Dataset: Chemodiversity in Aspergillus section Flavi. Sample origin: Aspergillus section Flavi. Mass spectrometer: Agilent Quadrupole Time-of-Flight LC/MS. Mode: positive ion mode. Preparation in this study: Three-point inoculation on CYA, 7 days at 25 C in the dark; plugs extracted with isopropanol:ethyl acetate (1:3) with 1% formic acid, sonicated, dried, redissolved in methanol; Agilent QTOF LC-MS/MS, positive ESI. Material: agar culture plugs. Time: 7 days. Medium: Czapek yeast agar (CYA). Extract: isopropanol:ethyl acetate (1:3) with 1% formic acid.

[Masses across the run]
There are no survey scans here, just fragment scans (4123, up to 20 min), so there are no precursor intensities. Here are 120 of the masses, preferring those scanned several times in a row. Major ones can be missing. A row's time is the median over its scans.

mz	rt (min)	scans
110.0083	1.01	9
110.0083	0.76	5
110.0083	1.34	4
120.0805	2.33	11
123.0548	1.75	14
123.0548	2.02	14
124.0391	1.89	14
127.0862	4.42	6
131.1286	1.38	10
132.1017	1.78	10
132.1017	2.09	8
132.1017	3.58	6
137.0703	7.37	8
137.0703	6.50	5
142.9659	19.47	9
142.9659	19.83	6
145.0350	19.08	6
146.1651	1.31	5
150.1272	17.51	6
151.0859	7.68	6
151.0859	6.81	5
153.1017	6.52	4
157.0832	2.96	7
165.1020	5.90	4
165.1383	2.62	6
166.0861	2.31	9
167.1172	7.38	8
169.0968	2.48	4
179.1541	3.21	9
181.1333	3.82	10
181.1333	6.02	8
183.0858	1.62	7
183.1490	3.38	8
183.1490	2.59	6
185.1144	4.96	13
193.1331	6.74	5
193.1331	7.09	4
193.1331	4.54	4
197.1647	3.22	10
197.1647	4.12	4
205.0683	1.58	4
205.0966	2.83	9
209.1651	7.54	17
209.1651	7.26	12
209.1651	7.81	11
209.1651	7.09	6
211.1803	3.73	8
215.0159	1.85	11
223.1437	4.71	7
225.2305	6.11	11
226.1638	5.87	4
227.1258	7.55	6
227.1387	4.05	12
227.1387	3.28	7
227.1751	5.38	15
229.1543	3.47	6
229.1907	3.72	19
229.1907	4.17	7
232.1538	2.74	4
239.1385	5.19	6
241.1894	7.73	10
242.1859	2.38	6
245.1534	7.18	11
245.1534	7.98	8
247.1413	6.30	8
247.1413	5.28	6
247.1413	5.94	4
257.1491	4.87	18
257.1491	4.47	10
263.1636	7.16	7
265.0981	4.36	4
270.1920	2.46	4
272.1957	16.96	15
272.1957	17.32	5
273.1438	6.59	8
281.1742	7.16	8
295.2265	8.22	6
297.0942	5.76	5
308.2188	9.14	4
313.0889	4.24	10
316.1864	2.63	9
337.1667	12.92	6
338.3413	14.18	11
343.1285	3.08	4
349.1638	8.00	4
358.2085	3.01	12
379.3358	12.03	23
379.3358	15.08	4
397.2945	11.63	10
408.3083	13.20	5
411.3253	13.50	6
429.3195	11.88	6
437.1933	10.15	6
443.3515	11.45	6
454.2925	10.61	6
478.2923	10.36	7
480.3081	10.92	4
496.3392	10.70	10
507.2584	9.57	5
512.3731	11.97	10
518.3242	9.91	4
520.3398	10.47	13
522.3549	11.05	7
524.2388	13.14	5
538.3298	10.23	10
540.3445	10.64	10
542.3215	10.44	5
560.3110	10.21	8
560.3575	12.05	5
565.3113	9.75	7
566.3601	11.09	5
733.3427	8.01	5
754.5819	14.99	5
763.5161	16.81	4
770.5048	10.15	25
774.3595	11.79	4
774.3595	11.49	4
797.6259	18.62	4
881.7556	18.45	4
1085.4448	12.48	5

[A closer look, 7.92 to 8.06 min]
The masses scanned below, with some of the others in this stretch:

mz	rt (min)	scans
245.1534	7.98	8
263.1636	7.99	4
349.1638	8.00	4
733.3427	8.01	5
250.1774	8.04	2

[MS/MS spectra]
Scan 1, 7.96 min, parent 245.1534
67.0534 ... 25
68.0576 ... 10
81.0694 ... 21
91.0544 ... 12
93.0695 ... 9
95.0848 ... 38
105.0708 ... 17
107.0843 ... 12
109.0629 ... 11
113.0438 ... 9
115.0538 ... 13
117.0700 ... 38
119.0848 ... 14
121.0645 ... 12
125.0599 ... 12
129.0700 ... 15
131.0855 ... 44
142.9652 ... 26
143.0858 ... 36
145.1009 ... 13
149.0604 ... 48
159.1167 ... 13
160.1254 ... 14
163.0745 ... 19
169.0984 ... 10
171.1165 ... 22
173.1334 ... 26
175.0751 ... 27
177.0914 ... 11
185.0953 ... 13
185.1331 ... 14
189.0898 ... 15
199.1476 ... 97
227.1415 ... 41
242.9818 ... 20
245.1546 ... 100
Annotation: Composition C16H21O2+; not identified further.
Peak assignments:
- 245.1546 C16H21O2+ (precursor)
- 227.1415 C16H19O+ (loss of H2O)
- 199.1476 C15H19+ (loss of CH2O2)
- 189.0898 C12H13O2+ (loss of C4H8)
- 185.0953 C13H13O+ (loss of C3H8O)
- 177.0914 C11H13O2+ (loss of C5H8)
- 175.0751 C11H11O2+ (loss of C5H10)
- 171.1165 C13H15+ (loss of C3H6O2)
- 163.0745 C10H11O2+ (loss of C6H10)
- 159.1167 C12H15+ (loss of C4H6O2)
- 145.1009 C11H13+
- 143.0858 C11H11+
- 131.0855 C10H11+
- 129.0700 C10H9+
- 125.0599 C7H9O2+
- 121.0645 C8H9O+
- 119.0848 C9H11+
- 117.0700 C9H9+
- 115.0538 C9H7+
- 107.0843 C8H11+
- 95.0848 C7H11+
- 93.0695 C7H9+
- 91.0544 C7H7+
- 81.0694 C6H9+
- 67.0534 C5H7+

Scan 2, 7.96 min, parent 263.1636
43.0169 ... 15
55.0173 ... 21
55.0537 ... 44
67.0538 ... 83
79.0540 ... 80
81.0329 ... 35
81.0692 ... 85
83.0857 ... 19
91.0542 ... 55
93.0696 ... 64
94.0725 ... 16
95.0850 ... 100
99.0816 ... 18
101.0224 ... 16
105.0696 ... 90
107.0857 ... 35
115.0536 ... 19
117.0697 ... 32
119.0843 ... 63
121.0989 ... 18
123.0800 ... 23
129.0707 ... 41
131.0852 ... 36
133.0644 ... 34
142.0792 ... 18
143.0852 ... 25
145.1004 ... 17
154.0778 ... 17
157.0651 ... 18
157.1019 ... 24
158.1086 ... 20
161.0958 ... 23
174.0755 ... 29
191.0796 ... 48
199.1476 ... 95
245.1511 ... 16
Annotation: Composition C16H23O3+; not identified further.
Peak assignments:
- 199.1476 C15H19+ (loss of CH2O2 + H2O)
- 161.0958 C11H13O+
- 158.1086 C12H14+•
- 145.1004 C11H13+
- 143.0852 C11H11+
- 133.0644 C9H9O+
- 131.0852 C10H11+
- 123.0800 C8H11O+
- 119.0843 C9H11+
- 117.0697 C9H9+
- 115.0536 C9H7+
- 107.0857 C8H11+
- 105.0696 C8H9+
- 101.0224 C4H5O3+
- 95.0850 C7H11+
- 93.0696 C7H9+
- 91.0542 C7H7+
- 83.0857 C6H11+
- 81.0692 C6H9+
- 81.0329 C5H5O+
- 79.0540 C6H7+
- 67.0538 C5H7+
- 55.0537 C4H7+
- 55.0173 C3H3O+
- 43.0169 C2H3O+

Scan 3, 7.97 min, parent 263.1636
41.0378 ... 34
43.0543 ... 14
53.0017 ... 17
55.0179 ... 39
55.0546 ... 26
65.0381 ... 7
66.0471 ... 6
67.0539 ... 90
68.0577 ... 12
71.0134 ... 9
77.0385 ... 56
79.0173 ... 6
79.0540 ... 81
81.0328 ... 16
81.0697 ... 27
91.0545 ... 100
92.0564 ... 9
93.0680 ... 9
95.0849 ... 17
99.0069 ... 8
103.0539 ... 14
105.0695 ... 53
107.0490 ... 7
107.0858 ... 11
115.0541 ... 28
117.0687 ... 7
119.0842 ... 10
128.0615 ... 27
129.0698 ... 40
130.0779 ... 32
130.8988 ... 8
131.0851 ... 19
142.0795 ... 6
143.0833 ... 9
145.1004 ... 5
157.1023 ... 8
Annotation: Composition C16H23O3+; not identified further.
Peak assignments:
- 145.1004 C11H13+
- 131.0851 C10H11+
- 130.0779 C10H10+•
- 129.0698 C10H9+
- 128.0615 C10H8+•
- 117.0687 C9H9+
- 115.0541 C9H7+
- 107.0858 C8H11+
- 107.0490 C7H7O+
- 105.0695 C8H9+
- 103.0539 C8H7+
- 99.0069 C4H3O3+
- 95.0849 C7H11+
- 91.0545 C7H7+
- 81.0697 C6H9+
- 81.0328 C5H5O+
- 79.0540 C6H7+
- 79.0173 C5H3O+
- 77.0385 C6H5+
- 71.0134 C3H3O2+
- 67.0539 C5H7+
- 65.0381 C5H5+
- 55.0546 C4H7+
- 55.0179 C3H3O+
- 53.0017 C3HO+
- 43.0543 C3H7+
- 41.0378 C3H5+

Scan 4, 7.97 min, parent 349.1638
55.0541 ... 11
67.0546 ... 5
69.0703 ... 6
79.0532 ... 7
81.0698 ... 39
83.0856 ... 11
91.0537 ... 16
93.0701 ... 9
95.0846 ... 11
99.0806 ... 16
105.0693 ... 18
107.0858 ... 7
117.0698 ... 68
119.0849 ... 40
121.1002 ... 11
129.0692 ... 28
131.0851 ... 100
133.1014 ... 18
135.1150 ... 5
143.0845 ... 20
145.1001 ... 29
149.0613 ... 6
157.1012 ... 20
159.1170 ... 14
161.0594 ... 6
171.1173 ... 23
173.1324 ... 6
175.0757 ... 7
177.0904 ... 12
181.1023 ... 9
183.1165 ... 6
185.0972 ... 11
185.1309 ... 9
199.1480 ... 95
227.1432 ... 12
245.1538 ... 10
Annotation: Composition C19H25O6+; not identified further.
Peak assignments:
- 245.1538 C16H21O2+
- 227.1432 C16H19O+
- 199.1480 C15H19+
- 183.1165 C14H15+
- 177.0904 C11H13O2+
- 175.0757 C11H11O2+
- 173.1324 C13H17+
- 171.1173 C13H15+
- 161.0594 C10H9O2+
- 159.1170 C12H15+
- 157.1012 C12H13+
- 145.1001 C11H13+
- 143.0845 C11H11+
- 133.1014 C10H13+
- 131.0851 C10H11+
- 129.0692 C10H9+
- 121.1002 C9H13+
- 119.0849 C9H11+
- 117.0698 C9H9+
- 107.0858 C8H11+
- 105.0693 C8H9+
- 99.0806 C6H11O+
- 95.0846 C7H11+
- 93.0701 C7H9+
- 91.0537 C7H7+
- 83.0856 C6H11+
- 81.0698 C6H9+
- 79.0532 C6H7+
- 69.0703 C5H9+
- 67.0546 C5H7+
- 55.0541 C4H7+

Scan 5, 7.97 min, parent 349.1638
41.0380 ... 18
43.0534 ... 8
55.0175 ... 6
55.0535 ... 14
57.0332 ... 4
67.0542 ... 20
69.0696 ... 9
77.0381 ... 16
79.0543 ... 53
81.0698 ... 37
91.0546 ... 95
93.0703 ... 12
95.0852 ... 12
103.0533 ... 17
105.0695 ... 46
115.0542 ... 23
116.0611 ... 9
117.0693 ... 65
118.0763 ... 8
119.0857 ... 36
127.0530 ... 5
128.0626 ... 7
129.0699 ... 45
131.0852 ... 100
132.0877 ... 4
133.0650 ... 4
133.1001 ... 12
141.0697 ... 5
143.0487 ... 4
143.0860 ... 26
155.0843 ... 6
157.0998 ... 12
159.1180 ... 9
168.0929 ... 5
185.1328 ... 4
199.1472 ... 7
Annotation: Best ion formula, uncertain: C19H25O6+.
Peak assignments:
- 199.1472 C15H19+
- 157.0998 C12H13+
- 155.0843 C12H11+
- 143.0860 C11H11+
- 141.0697 C11H9+
- 133.1001 C10H13+
- 133.0650 C9H9O+
- 131.0852 C10H11+
- 129.0699 C10H9+
- 127.0530 C10H7+
- 119.0857 C9H11+
- 117.0693 C9H9+
- 115.0542 C9H7+
- 105.0695 C8H9+
- 103.0533 C8H7+
- 95.0852 C7H11+
- 93.0703 C7H9+
- 91.0546 C7H7+
- 81.0698 C6H9+
- 79.0543 C6H7+
- 77.0381 C6H5+
- 69.0696 C5H9+
- 67.0542 C5H7+
- 57.0332 C3H5O+
- 55.0535 C4H7+
- 55.0175 C3H3O+
- 43.0534 C3H7+
- 41.0380 C3H5+

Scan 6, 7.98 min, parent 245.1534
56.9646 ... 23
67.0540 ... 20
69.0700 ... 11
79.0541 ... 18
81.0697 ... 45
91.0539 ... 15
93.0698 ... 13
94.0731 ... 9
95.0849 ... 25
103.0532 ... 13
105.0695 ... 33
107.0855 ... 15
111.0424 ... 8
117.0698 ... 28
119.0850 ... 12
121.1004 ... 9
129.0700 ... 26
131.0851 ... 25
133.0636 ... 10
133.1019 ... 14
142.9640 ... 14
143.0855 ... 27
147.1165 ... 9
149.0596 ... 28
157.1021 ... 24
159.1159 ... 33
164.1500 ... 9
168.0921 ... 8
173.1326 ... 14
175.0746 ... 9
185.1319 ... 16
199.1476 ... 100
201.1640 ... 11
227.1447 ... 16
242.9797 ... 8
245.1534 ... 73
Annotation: Composition C16H21O2+; not identified further.
Peak assignments:
- 245.1534 C16H21O2+ (precursor)
- 201.1640 C15H21+ (loss of CO2)
- 199.1476 C15H19+ (loss of CH2O2)
- 185.1319 C14H17+ (loss of C2H4O2)
- 175.0746 C11H11O2+ (loss of C5H10)
- 173.1326 C13H17+ (loss of C3H4O2)
- 159.1159 C12H15+ (loss of C4H6O2)
- 149.0596 C9H9O2+ (loss of C7H12)
- 147.1165 C11H15+ (loss of C5H6O2)
- 143.0855 C11H11+
- 133.0636 C9H9O+
- 131.0851 C10H11+
- 129.0700 C10H9+
- 121.1004 C9H13+
- 119.0850 C9H11+
- 117.0698 C9H9+
- 107.0855 C8H11+
- 105.0695 C8H9+
- 103.0532 C8H7+
- 95.0849 C7H11+
- 93.0698 C7H9+
- 91.0539 C7H7+
- 81.0697 C6H9+
- 79.0541 C6H7+
- 69.0700 C5H9+
- 67.0540 C5H7+

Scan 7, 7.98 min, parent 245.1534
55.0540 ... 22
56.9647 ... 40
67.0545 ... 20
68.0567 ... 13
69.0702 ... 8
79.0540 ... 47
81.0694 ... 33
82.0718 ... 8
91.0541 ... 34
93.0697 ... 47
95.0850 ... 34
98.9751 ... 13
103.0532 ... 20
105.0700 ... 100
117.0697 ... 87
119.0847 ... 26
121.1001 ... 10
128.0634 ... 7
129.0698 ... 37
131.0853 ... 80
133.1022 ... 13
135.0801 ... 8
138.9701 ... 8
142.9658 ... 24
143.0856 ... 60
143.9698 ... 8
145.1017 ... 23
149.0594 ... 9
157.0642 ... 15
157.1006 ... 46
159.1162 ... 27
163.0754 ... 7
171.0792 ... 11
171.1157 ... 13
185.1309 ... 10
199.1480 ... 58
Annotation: Composition C16H21O2+; not identified further.
Peak assignments:
- 199.1480 C15H19+ (loss of CH2O2)
- 171.1157 C13H15+ (loss of C3H6O2)
- 171.0792 C12H11O+ (loss of C4H10O)
- 163.0754 C10H11O2+ (loss of C6H10)
- 159.1162 C12H15+ (loss of C4H6O2)
- 157.1006 C12H13+ (loss of C4H8O2)
- 157.0642 C11H9O+ (loss of C5H12O)
- 149.0594 C9H9O2+ (loss of C7H12)
- 145.1017 C11H13+
- 143.0856 C11H11+
- 135.0801 C9H11O+
- 131.0853 C10H11+
- 129.0698 C10H9+
- 121.1001 C9H13+
- 119.0847 C9H11+
- 117.0697 C9H9+
- 105.0700 C8H9+
- 103.0532 C8H7+
- 95.0850 C7H11+
- 93.0697 C7H9+
- 91.0541 C7H7+
- 81.0694 C6H9+
- 79.0540 C6H7+
- 69.0702 C5H9+
- 67.0545 C5H7+
- 55.0540 C4H7+

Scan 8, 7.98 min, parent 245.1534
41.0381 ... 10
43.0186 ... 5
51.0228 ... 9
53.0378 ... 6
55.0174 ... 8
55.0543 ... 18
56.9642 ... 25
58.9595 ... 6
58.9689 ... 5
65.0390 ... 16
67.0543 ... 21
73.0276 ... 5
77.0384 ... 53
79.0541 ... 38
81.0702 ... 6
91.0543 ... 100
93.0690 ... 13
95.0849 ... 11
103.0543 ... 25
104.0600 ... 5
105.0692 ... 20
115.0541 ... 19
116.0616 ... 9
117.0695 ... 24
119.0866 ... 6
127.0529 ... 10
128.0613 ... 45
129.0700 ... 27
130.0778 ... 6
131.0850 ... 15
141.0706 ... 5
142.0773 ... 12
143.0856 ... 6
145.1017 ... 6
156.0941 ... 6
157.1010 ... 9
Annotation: Composition C16H21O2+; not identified further.
Peak assignments:
- 157.1010 C12H13+ (loss of C4H8O2)
- 145.1017 C11H13+
- 143.0856 C11H11+
- 142.0773 C11H10+•
- 131.0850 C10H11+
- 129.0700 C10H9+
- 128.0613 C10H8+•
- 127.0529 C10H7+
- 117.0695 C9H9+
- 115.0541 C9H7+
- 105.0692 C8H9+
- 103.0543 C8H7+
- 95.0849 C7H11+
- 93.0690 C7H9+
- 91.0543 C7H7+
- 81.0702 C6H9+
- 79.0541 C6H7+
- 77.0384 C6H5+
- 73.0276 C3H5O2+
- 67.0543 C5H7+
- 65.0390 C5H5+
- 55.0543 C4H7+
- 55.0174 C3H3O+
- 53.0378 C4H5+
- 51.0228 C4H3+
- 43.0186 C2H3O+
- 41.0381 C3H5+

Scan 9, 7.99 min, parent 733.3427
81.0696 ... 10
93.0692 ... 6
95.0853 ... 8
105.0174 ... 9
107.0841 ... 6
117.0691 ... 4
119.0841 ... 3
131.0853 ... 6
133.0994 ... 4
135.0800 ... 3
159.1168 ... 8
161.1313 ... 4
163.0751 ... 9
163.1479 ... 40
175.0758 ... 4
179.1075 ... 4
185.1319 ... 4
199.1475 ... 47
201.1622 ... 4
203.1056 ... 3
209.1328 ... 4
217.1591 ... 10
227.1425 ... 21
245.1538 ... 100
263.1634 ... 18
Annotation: Composition C38H53O14+; not identified further. Class: Carboxylic acids and derivatives.
Peak assignments:
- 263.1634 C16H23O3+
- 245.1538 C16H21O2+
- 227.1425 C16H19O+
- 217.1591 C15H21O+
- 209.1328 C16H17+
- 199.1475 C15H19+
- 175.0758 C11H11O2+
- 163.1479 C12H19+
- 163.0751 C10H11O2+
- 159.1168 C12H15+
- 131.0853 C10H11+
- 117.0691 C9H9+
- 105.0174 C3H5O4+
- 95.0853 C7H11+
- 93.0692 C7H9+
- 81.0696 C6H9+

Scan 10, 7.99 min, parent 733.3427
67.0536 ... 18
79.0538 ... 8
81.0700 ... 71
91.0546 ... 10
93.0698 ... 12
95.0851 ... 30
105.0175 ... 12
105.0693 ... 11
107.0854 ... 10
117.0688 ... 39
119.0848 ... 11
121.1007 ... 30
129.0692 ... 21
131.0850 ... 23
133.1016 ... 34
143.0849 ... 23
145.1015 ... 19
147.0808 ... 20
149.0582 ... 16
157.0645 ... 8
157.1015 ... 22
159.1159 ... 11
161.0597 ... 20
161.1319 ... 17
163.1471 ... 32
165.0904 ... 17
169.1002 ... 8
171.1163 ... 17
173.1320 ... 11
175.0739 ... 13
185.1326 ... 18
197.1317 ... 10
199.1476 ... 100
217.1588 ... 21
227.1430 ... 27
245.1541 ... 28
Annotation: Composition C38H53O14+; not identified further. This scan alone may not settle the call.
Peak assignments:
- 245.1541 C16H21O2+
- 227.1430 C16H19O+
- 217.1588 C15H21O+
- 199.1476 C15H19+
- 197.1317 C15H17+
- 185.1326 C14H17+
- 173.1320 C13H17+
- 171.1163 C13H15+
- 169.1002 C13H13+
- 165.0904 C10H13O2+
- 163.1471 C12H19+
- 161.1319 C12H17+
- 161.0597 C10H9O2+
- 159.1159 C12H15+
- 157.1015 C12H13+
- 157.0645 C11H9O+
- 147.0808 C10H11O+
- 145.1015 C11H13+
- 143.0849 C11H11+
- 133.1016 C10H13+
- 131.0850 C10H11+
- 129.0692 C10H9+
- 121.1007 C9H13+
- 119.0848 C9H11+
- 117.0688 C9H9+
- 107.0854 C8H11+
- 105.0693 C8H9+
- 105.0175 C3H5O4+
- 95.0851 C7H11+
- 93.0698 C7H9+
- 91.0546 C7H7+
- 81.0700 C6H9+
- 79.0538 C6H7+
- 67.0536 C5H7+

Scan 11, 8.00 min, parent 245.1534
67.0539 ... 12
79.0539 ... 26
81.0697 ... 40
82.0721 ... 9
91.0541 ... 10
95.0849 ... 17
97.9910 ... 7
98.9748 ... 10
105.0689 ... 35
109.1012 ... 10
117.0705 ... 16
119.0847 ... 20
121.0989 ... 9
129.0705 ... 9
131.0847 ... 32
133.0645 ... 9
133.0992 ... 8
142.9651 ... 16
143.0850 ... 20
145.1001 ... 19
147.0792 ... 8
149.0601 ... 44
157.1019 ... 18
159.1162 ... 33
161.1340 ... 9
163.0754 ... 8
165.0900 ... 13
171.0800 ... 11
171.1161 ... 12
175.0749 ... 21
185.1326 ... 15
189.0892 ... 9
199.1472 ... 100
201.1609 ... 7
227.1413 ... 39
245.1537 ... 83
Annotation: Composition C16H21O2+; not identified further.
Peak assignments:
- 245.1537 C16H21O2+ (precursor)
- 227.1413 C16H19O+ (loss of H2O)
- 199.1472 C15H19+ (loss of CH2O2)
- 185.1326 C14H17+ (loss of C2H4O2)
- 175.0749 C11H11O2+ (loss of C5H10)
- 171.1161 C13H15+ (loss of C3H6O2)
- 171.0800 C12H11O+ (loss of C4H10O)
- 165.0900 C10H13O2+ (loss of C6H8)
- 163.0754 C10H11O2+ (loss of C6H10)
- 159.1162 C12H15+ (loss of C4H6O2)
- 149.0601 C9H9O2+ (loss of C7H12)
- 147.0792 C10H11O+ (loss of C6H10O)
- 145.1001 C11H13+
- 143.0850 C11H11+
- 133.0645 C9H9O+
- 131.0847 C10H11+
- 129.0705 C10H9+
- 119.0847 C9H11+
- 117.0705 C9H9+
- 109.1012 C8H13+
- 105.0689 C8H9+
- 95.0849 C7H11+
- 91.0541 C7H7+
- 81.0697 C6H9+
- 79.0539 C6H7+
- 67.0539 C5H7+

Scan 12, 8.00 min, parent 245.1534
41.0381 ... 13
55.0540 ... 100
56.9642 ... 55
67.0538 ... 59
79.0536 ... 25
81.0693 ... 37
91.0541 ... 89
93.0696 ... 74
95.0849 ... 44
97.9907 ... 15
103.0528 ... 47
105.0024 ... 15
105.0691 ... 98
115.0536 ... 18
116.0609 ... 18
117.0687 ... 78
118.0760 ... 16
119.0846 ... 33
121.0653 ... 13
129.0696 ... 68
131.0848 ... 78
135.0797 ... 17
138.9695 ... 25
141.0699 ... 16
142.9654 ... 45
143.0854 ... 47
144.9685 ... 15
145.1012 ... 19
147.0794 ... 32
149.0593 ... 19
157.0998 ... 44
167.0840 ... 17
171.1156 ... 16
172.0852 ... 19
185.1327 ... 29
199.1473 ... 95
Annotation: Composition C16H21O2+; not identified further.
Peak assignments:
- 199.1473 C15H19+ (loss of CH2O2)
- 185.1327 C14H17+ (loss of C2H4O2)
- 171.1156 C13H15+ (loss of C3H6O2)
- 157.0998 C12H13+ (loss of C4H8O2)
- 149.0593 C9H9O2+ (loss of C7H12)
- 147.0794 C10H11O+ (loss of C6H10O)
- 145.1012 C11H13+
- 143.0854 C11H11+
- 141.0699 C11H9+
- 135.0797 C9H11O+
- 131.0848 C10H11+
- 129.0696 C10H9+
- 121.0653 C8H9O+
- 119.0846 C9H11+
- 117.0687 C9H9+
- 116.0609 C9H8+•
- 115.0536 C9H7+
- 105.0691 C8H9+
- 95.0849 C7H11+
- 93.0696 C7H9+
- 91.0541 C7H7+
- 81.0693 C6H9+
- 79.0536 C6H7+
- 67.0538 C5H7+
- 55.0540 C4H7+
- 41.0381 C3H5+

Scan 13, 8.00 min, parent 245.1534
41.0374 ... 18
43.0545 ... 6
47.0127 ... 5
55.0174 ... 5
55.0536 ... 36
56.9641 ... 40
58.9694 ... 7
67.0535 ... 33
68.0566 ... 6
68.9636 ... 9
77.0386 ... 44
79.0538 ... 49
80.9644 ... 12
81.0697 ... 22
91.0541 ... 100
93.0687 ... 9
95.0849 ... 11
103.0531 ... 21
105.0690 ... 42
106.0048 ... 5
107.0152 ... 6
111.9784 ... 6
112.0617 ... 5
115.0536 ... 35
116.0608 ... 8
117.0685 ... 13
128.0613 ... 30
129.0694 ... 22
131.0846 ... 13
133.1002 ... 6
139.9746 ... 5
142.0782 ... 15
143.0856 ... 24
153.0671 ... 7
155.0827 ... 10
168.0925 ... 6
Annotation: Composition C16H21O2+; not identified further.
Peak assignments:
- 143.0856 C11H11+
- 142.0782 C11H10+•
- 133.1002 C10H13+
- 131.0846 C10H11+
- 129.0694 C10H9+
- 128.0613 C10H8+•
- 115.0536 C9H7+
- 105.0690 C8H9+
- 103.0531 C8H7+
- 95.0849 C7H11+
- 93.0687 C7H9+
- 91.0541 C7H7+
- 81.0697 C6H9+
- 79.0538 C6H7+
- 77.0386 C6H5+
- 67.0535 C5H7+
- 55.0536 C4H7+
- 55.0174 C3H3O+
- 47.0127 CH3O2+
- 43.0545 C3H7+

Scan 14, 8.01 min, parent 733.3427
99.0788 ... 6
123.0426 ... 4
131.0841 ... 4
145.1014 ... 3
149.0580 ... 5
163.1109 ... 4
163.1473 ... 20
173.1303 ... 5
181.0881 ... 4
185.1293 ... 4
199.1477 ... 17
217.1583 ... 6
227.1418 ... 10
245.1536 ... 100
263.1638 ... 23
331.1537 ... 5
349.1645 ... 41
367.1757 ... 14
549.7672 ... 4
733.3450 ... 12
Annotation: Composition C38H53O14+; not identified further. Class: Carboxylic acids and derivatives.
Peak assignments:
- 733.3450 C38H53O14+ (precursor)
- 367.1757 C19H27O7+
- 349.1645 C19H25O6+
- 331.1537 C19H23O5+
- 263.1638 C16H23O3+
- 245.1536 C16H21O2+
- 227.1418 C16H19O+
- 217.1583 C15H21O+
- 199.1477 C15H19+
- 163.1473 C12H19+
- 163.1109 C11H15O+

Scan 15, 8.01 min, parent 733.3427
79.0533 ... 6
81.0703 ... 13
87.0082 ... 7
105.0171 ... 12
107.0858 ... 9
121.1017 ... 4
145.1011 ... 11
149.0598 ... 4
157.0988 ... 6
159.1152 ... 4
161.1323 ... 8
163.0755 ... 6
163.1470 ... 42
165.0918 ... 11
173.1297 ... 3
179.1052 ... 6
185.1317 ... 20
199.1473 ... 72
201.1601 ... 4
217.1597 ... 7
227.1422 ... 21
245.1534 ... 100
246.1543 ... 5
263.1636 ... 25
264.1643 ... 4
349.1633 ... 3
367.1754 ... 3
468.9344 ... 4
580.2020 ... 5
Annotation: Composition C38H53O14+; not identified further. Class: Carboxylic acids and derivatives.
Peak assignments:
- 263.1636 C16H23O3+
- 245.1534 C16H21O2+
- 227.1422 C16H19O+
- 199.1473 C15H19+
- 185.1317 C14H17+
- 179.1052 C11H15O2+
- 163.1470 C12H19+
- 163.0755 C10H11O2+
- 161.1323 C12H17+
- 149.0598 C9H9O2+
- 145.1011 C11H13+
- 107.0858 C8H11+
- 105.0171 C3H5O4+
- 87.0082 C3H3O3+
- 81.0703 C6H9+
- 79.0533 C6H7+

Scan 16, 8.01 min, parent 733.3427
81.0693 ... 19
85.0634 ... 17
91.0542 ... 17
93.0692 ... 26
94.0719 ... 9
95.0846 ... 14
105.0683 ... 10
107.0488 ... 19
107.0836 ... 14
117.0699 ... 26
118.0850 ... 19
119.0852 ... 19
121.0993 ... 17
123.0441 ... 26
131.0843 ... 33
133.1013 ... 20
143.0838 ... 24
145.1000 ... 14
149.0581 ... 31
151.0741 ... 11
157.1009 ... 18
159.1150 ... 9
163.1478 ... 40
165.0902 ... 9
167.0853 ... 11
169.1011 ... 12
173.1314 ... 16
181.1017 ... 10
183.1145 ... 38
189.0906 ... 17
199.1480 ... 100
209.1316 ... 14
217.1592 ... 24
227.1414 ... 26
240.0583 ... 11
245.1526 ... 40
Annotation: Composition C38H53O14+; not identified further. This scan alone may not settle the call.
Peak assignments:
- 245.1526 C16H21O2+
- 227.1414 C16H19O+
- 217.1592 C15H21O+
- 209.1316 C16H17+
- 199.1480 C15H19+
- 189.0906 C12H13O2+
- 181.1017 C14H13+
- 173.1314 C13H17+
- 169.1011 C13H13+
- 167.0853 C13H11+
- 165.0902 C10H13O2+
- 163.1478 C12H19+
- 157.1009 C12H13+
- 151.0741 C9H11O2+
- 145.1000 C11H13+
- 133.1013 C10H13+
- 131.0843 C10H11+
- 123.0441 C7H7O2+
- 119.0852 C9H11+
- 117.0699 C9H9+
- 107.0488 C7H7O+
- 95.0846 C7H11+
- 93.0692 C7H9+
- 91.0542 C7H7+
- 81.0693 C6H9+

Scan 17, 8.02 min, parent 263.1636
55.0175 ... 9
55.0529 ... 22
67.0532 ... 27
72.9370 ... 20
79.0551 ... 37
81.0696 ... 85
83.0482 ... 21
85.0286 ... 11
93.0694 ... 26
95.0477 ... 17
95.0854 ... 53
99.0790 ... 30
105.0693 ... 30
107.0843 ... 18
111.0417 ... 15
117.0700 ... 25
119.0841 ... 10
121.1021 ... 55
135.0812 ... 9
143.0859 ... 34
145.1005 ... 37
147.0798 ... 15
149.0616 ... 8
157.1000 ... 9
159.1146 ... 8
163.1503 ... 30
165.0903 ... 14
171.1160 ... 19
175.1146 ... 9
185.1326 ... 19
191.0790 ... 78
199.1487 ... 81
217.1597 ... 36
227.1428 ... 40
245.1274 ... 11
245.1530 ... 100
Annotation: Composition C16H23O3+; not identified further.
Peak assignments:
- 245.1530 C16H21O2+ (loss of H2O)
- 227.1428 C16H19O+ (loss of 2 H2O)
- 199.1487 C15H19+ (loss of CH2O2 + H2O)
- 185.1326 C14H17+ (loss of C2H6O3)
- 171.1160 C13H15+ (loss of C3H8O3)
- 165.0903 C10H13O2+ (loss of C6H10O)
- 157.1000 C12H13+
- 147.0798 C10H11O+
- 145.1005 C11H13+
- 143.0859 C11H11+
- 117.0700 C9H9+
- 107.0843 C8H11+
- 105.0693 C8H9+
- 95.0854 C7H11+
- 93.0694 C7H9+
- 85.0286 C4H5O2+
- 83.0482 C5H7O+
- 81.0696 C6H9+
- 67.0532 C5H7+
- 55.0175 C3H3O+

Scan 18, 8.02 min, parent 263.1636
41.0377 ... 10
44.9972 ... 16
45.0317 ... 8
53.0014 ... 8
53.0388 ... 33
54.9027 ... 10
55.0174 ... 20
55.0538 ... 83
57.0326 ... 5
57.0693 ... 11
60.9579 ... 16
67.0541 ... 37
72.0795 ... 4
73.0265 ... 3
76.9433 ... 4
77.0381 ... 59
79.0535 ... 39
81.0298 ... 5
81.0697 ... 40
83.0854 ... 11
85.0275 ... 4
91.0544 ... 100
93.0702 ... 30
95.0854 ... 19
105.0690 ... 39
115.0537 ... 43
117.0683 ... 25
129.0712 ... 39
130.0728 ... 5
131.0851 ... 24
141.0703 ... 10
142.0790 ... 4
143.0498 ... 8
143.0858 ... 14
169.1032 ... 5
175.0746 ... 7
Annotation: Composition C16H23O3+; not identified further.
Peak assignments:
- 175.0746 C11H11O2+ (loss of C5H12O)
- 143.0858 C11H11+
- 141.0703 C11H9+
- 131.0851 C10H11+
- 115.0537 C9H7+
- 105.0690 C8H9+
- 95.0854 C7H11+
- 93.0702 C7H9+
- 91.0544 C7H7+
- 83.0854 C6H11+
- 81.0697 C6H9+
- 79.0535 C6H7+
- 77.0381 C6H5+
- 67.0541 C5H7+
- 57.0693 C4H9+
- 57.0326 C3H5O+
- 55.0538 C4H7+
- 55.0174 C3H3O+
- 53.0388 C4H5+
- 53.0014 C3HO+
- 44.9972 CHO2+
- 41.0377 C3H5+

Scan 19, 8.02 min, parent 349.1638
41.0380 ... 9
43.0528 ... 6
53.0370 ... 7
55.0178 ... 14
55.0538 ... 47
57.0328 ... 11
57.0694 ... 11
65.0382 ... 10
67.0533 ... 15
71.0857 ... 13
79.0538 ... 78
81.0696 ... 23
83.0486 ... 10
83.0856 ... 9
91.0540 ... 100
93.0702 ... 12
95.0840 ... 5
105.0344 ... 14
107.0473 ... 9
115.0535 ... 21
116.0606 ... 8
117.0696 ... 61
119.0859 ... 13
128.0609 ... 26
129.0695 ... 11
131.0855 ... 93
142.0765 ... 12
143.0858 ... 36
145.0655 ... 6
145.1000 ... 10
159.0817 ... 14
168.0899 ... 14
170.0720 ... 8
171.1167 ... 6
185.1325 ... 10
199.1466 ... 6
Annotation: Best ion formula, uncertain: C19H25O6+.
Peak assignments:
- 199.1466 C15H19+
- 185.1325 C14H17+
- 171.1167 C13H15+
- 145.1000 C11H13+
- 143.0858 C11H11+
- 142.0765 C11H10+•
- 131.0855 C10H11+
- 129.0695 C10H9+
- 128.0609 C10H8+•
- 119.0859 C9H11+
- 117.0696 C9H9+
- 115.0535 C9H7+
- 93.0702 C7H9+
- 91.0540 C7H7+
- 83.0856 C6H11+
- 83.0486 C5H7O+
- 81.0696 C6H9+
- 79.0538 C6H7+
- 71.0857 C5H11+
- 67.0533 C5H7+
- 65.0382 C5H5+
- 57.0694 C4H9+
- 57.0328 C3H5O+
- 55.0538 C4H7+
- 55.0178 C3H3O+
- 41.0380 C3H5+

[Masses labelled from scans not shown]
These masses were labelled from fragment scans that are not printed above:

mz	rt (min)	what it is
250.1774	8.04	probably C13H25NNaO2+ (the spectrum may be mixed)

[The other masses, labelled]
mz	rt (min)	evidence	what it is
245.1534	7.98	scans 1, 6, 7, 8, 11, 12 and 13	C16H21O2+
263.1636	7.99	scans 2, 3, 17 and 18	C16H23O3+
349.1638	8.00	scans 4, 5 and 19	C19H25O6+
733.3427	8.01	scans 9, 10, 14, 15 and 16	C38H53O14+